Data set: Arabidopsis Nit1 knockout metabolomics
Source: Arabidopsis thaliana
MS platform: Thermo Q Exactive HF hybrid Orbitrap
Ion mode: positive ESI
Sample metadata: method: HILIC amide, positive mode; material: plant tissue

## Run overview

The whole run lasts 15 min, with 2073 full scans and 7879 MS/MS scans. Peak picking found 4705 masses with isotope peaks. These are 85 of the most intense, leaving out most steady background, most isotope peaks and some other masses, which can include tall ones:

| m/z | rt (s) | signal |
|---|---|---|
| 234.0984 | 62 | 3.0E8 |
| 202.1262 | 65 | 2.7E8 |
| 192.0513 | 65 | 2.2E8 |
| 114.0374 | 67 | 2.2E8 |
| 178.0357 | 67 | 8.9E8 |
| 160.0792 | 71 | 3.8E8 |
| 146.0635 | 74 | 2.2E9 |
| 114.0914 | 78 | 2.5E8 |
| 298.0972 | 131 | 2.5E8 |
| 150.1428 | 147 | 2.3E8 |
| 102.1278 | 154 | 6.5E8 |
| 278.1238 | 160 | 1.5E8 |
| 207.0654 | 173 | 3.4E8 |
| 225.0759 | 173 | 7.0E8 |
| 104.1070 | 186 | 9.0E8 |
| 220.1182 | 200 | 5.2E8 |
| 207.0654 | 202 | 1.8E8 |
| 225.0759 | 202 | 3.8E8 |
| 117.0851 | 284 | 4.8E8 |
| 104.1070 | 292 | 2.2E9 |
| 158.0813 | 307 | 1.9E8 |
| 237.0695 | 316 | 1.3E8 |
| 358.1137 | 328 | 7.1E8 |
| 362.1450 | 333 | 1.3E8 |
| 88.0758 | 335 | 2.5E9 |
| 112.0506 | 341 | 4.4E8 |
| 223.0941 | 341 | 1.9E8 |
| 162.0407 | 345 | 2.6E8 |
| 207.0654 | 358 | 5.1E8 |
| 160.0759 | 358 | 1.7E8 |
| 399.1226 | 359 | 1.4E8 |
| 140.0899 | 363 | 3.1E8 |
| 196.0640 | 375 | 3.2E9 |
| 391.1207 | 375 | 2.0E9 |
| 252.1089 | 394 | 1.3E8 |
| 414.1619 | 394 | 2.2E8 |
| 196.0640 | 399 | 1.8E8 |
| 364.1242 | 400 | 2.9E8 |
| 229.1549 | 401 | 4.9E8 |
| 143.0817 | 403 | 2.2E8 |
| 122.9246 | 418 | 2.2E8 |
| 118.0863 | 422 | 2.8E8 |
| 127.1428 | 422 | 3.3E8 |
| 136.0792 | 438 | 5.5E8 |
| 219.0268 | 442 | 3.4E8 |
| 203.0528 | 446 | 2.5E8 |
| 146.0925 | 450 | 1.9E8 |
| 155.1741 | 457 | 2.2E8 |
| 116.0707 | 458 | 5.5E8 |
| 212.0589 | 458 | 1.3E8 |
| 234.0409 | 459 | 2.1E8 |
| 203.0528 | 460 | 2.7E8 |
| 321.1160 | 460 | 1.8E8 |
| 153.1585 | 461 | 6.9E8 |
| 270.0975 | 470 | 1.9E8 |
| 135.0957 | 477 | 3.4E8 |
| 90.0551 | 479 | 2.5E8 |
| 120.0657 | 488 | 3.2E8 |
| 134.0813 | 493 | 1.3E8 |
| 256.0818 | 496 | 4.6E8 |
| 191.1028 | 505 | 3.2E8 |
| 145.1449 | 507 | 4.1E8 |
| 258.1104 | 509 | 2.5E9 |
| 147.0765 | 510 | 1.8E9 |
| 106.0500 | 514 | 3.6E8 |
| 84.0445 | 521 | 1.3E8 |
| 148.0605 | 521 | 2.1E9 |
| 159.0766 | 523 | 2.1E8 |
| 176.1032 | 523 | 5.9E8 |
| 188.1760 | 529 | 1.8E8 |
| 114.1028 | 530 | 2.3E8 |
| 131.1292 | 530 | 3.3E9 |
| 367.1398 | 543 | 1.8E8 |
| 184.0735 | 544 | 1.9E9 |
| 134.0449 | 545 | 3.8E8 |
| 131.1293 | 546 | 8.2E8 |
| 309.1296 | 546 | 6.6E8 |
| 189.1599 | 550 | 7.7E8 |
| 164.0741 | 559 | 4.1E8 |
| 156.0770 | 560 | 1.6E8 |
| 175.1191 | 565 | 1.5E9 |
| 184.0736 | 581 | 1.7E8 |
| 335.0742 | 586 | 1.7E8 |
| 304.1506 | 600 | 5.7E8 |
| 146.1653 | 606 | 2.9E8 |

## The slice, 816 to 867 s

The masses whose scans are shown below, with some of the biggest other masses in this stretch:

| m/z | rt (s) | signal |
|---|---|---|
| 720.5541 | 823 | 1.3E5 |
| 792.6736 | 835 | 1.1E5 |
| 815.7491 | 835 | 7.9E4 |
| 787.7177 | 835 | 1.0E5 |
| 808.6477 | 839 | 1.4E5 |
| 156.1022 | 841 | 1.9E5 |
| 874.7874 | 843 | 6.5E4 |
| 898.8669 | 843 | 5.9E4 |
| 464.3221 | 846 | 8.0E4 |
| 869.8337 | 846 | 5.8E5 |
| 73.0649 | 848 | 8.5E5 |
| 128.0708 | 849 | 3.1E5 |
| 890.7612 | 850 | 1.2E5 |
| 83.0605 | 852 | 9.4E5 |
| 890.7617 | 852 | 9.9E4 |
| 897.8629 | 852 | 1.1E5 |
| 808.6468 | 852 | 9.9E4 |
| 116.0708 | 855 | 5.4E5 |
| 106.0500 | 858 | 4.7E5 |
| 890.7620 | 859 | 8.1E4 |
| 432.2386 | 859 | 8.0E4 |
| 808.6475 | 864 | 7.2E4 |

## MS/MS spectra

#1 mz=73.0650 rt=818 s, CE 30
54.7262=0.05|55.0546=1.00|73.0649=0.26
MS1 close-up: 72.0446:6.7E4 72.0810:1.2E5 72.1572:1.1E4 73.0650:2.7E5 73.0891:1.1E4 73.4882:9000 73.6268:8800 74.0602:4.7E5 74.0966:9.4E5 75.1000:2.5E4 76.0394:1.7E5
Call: Ion formula C4H9O+; adduct and structure open. This scan alone may not settle the call.
Possible structures for C4H8O [M+H]+ (probability):
2-methylpropanal, CC(C)C=O (0.14)
Butanone, CCC(C)=O (0.08)
Butanal, CCCC=O (0.03)
none of these (0.75)
Assigned peaks:
73.0649 C4H9O+ (precursor)
55.0546 C4H7+ (loss of H2O)

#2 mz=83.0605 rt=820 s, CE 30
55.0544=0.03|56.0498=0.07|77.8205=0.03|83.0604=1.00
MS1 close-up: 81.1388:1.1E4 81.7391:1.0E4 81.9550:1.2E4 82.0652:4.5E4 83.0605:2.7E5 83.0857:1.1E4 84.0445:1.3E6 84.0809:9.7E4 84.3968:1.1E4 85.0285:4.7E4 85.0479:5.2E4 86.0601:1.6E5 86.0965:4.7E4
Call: Ion C4H7N2+, likely [M+H]+ of C4H6N2; structure open.
Possible structures for C4H6N2 [M+H]+ (probability):
Fomepizole, Cc1cn[nH]c1 (0.21)
4-methylimidazole, Cc1cnc[nH]1 (0.05)
N-methylpyrazole, Cn1cccn1 (0.04)
5-methyl-1H-pyrazole, Cc1ccn[nH]1 (0.03)
1-Methylimidazole, Cn1ccnc1 (0.03)
none of these (0.64)
Assigned peaks:
83.0604 C4H7N2+ (precursor)
56.0498 C3H6N+ (loss of HCN)

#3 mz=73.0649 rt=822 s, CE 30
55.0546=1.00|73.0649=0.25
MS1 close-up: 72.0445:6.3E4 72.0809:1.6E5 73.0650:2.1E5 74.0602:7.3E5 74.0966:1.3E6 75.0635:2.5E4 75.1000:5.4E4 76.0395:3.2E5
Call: Ion formula C4H9O+; adduct and structure open.
Possible structures for C4H8O [M+H]+ (probability):
2-methylpropanal, CC(C)C=O (0.14)
Butanone, CCC(C)=O (0.08)
Butanal, CCCC=O (0.04)
none of these (0.74)
Assigned peaks:
73.0649 C4H9O+ (precursor)
55.0546 C4H7+ (loss of H2O)

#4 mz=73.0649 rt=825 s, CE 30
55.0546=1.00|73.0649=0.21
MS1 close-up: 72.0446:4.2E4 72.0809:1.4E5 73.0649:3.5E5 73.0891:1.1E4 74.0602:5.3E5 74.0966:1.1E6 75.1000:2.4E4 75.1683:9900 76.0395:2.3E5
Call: Ion formula C4H9O+; adduct and structure open.
Possible structures for C4H8O [M+H]+ (probability):
2-methylpropanal, CC(C)C=O (0.14)
Butanone, CCC(C)=O (0.08)
Butanal, CCCC=O (0.03)
none of these (0.75)
Assigned peaks:
73.0649 C4H9O+ (precursor)
55.0546 C4H7+ (loss of H2O)

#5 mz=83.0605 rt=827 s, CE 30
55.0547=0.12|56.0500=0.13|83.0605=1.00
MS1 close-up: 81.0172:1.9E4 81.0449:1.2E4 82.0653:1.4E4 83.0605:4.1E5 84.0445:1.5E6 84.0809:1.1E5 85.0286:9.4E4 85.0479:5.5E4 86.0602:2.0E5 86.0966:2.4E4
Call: Ion C4H7N2+, likely [M+H]+ of C4H6N2; structure open.
Possible structures for C4H6N2 [M+H]+ (probability):
Fomepizole, Cc1cn[nH]c1 (0.10)
4-methylimidazole, Cc1cnc[nH]1 (0.05)
N-methylpyrazole, Cn1cccn1 (0.04)
5-methyl-1H-pyrazole, Cc1ccn[nH]1 (0.03)
1-Methylimidazole, Cn1ccnc1 (0.03)
none of these (0.75)
Assigned peaks:
83.0605 C4H7N2+ (precursor)
56.0500 C3H6N+ (loss of HCN)

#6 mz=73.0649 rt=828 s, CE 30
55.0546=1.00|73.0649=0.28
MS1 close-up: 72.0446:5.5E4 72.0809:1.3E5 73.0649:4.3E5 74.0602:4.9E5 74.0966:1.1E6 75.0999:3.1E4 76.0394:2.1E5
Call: Ion C4H9O+, likely [M+H]+ of C4H8O; structure open. This scan alone may not settle the call.
Possible structures for C4H8O [M+H]+ (probability):
Butanal, CCCC=O (0.16)
2-methylpropanal, CC(C)C=O (0.08)
Butanone, CCC(C)=O (0.06)
Cyclobutanol, OC1CCC1 (0.05)
Tetrahydrofuran, C1CCOC1 (0.03)
none of these (0.62)
Assigned peaks:
73.0649 C4H9O+ (precursor)
55.0546 C4H7+ (loss of H2O)

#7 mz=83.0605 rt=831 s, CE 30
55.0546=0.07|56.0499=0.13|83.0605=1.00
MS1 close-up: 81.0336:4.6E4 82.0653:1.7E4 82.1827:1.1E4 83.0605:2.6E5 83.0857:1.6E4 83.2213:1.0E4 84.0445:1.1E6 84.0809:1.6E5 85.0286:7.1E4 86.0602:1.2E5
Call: Ion C4H7N2+, likely [M+H]+ of C4H6N2; structure open.
Possible structures for C4H6N2 [M+H]+ (probability):
Fomepizole, Cc1cn[nH]c1 (0.10)
4-methylimidazole, Cc1cnc[nH]1 (0.05)
N-methylpyrazole, Cn1cccn1 (0.04)
5-methyl-1H-pyrazole, Cc1ccn[nH]1 (0.03)
1-Methylimidazole, Cn1ccnc1 (0.03)
none of these (0.75)
Assigned peaks:
83.0605 C4H7N2+ (precursor)
56.0499 C3H6N+ (loss of HCN)

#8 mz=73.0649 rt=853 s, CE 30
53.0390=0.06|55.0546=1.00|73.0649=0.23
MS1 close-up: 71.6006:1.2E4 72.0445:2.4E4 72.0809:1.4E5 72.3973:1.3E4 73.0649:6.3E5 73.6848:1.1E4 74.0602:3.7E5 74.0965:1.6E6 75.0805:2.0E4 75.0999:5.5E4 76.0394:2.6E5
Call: Ion C4H9O+, likely [M+H]+ of C4H8O; structure open. Likely class: Organooxygen compounds.
Possible structures for C4H8O [M+H]+ (probability):
Butanone, CCC(C)=O (0.47)
2-methylpropanal, CC(C)C=O (0.11)
none of these (0.42)
Assigned peaks:
73.0649 C4H9O+ (precursor)
55.0546 C4H7+ (loss of H2O)

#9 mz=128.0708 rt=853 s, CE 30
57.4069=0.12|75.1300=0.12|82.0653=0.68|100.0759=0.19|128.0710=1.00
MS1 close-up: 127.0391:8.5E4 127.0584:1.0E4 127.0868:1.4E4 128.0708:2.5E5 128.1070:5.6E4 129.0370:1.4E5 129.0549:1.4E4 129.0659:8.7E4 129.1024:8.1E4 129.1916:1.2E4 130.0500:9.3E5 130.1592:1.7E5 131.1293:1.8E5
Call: Ion formula C6H10NO2+; adduct and structure open. This scan alone may not settle the call.
Assigned peaks:
128.0710 C6H10NO2+ (precursor)
100.0759 C5H10NO+ (loss of CO)
82.0653 C5H8N+ (loss of CH2O2)

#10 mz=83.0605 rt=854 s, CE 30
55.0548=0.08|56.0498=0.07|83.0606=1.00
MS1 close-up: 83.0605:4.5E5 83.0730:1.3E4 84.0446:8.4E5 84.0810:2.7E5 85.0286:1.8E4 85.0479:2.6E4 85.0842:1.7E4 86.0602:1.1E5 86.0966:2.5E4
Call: Ion C4H7N2+, likely [M+H]+ of C4H6N2; structure open.

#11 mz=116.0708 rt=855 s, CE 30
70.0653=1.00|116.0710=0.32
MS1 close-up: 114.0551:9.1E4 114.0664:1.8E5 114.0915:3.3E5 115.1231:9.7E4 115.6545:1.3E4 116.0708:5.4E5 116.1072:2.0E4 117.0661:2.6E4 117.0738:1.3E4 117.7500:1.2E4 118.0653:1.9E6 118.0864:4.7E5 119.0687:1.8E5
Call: Tentatively Proline, O=C(O)C1CCCN1 or a related isomer (C5H9NO2, [M+H]+).
Possible structures for C5H9NO2 [M+H]+ (probability):
Proline, O=C(O)C1CCCN1 (0.45)
none of these (0.55)
Assigned peaks:
116.0710 C5H10NO2+ (precursor)
70.0653 C4H8N+ (loss of CH2O2)

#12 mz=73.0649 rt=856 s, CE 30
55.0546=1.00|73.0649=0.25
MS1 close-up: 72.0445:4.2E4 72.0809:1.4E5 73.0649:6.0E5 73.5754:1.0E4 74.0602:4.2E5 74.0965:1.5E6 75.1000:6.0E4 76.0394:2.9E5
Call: Ion formula C4H9O+; adduct and structure open.
Possible structures for C4H8O [M+H]+ (probability):
2-methylpropanal, CC(C)C=O (0.14)
Butanone, CCC(C)=O (0.08)
Butanal, CCCC=O (0.04)
none of these (0.74)
Assigned peaks:
73.0649 C4H9O+ (precursor)
55.0546 C4H7+ (loss of H2O)

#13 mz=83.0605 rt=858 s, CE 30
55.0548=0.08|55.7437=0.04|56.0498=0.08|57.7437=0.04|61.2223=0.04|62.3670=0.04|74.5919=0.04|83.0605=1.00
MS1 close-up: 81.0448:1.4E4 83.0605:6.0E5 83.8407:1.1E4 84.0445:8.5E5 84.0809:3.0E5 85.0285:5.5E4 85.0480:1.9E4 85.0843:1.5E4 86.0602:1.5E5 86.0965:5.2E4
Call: Ion C4H7N2+, likely [M+H]+ of C4H6N2; structure open.

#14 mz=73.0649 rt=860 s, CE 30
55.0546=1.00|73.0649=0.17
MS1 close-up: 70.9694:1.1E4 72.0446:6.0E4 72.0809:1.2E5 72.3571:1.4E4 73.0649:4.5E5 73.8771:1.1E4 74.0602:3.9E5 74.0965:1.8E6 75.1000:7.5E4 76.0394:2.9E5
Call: Ion C4H9O+, likely [M+H]+ of C4H8O; structure open.
Possible structures for C4H8O [M+H]+ (probability):
Butanal, CCCC=O (0.18)
2-methylpropanal, CC(C)C=O (0.09)
Butanone, CCC(C)=O (0.07)
Cyclobutanol, OC1CCC1 (0.05)
Tetrahydrofuran, C1CCOC1 (0.03)
none of these (0.58)
Assigned peaks:
73.0649 C4H9O+ (precursor)
55.0546 C4H7+ (loss of H2O)

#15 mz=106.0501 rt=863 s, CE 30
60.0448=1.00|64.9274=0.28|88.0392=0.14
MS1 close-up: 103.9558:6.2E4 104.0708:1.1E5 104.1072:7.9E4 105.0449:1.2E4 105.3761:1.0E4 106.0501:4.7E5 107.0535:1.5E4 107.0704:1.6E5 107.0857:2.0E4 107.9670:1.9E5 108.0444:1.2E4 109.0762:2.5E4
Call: Tentatively SERINE, NC(CO)C(=O)O (C3H7NO3, [M+H]+).
Possible structures for C3H7NO3 [M+H]+ (probability):
SERINE, NC(CO)C(=O)O (0.62)
none of these (0.38)
Assigned peaks:
88.0392 C3H6NO2+ (loss of H2O)
60.0448 C2H6NO+ (loss of CH2O2)

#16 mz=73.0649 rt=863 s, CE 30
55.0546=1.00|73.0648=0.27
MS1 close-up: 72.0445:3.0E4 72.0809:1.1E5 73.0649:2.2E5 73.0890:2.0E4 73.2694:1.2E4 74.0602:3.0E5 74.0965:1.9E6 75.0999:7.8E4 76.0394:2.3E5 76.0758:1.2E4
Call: Ion formula C4H9O+; adduct and structure open.
Possible structures for C4H8O [M+H]+ (probability):
2-methylpropanal, CC(C)C=O (0.14)
Butanone, CCC(C)=O (0.08)
Butanal, CCCC=O (0.04)
none of these (0.74)
Assigned peaks:
73.0648 C4H9O+ (precursor)
55.0546 C4H7+ (loss of H2O)

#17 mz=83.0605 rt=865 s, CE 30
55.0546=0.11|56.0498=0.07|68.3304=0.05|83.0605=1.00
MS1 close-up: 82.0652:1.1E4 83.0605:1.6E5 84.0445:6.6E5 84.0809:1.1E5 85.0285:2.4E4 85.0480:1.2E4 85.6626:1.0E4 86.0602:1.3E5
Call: Ion C4H7N2+, likely [M+H]+ of C4H6N2; structure open.

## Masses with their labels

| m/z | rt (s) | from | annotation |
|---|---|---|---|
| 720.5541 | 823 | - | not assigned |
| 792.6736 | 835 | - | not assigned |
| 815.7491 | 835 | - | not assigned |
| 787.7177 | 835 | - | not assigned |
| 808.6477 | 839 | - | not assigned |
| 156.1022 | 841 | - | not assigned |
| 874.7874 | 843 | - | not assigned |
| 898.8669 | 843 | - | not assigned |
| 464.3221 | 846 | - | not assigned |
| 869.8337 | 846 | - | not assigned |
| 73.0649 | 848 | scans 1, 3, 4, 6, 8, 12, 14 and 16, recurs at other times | probably C4H8O [M+H]+ (perhaps background, or a peak's tail) |
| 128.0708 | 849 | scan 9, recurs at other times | probably C6H10NO2+ (perhaps background, or a peak's tail) |
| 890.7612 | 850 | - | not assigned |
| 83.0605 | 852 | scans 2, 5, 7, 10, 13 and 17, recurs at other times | probably C4H6N2 [M+H]+ (perhaps background, or a peak's tail) |
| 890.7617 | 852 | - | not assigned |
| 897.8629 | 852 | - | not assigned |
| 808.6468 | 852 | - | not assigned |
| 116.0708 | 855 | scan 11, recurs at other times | tentatively Proline or an isomer, C5H9NO2 [M+H]+ (perhaps background, or a peak's tail) |
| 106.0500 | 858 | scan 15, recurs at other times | tentatively SERINE, C3H7NO3 [M+H]+ (perhaps background, or a peak's tail) |
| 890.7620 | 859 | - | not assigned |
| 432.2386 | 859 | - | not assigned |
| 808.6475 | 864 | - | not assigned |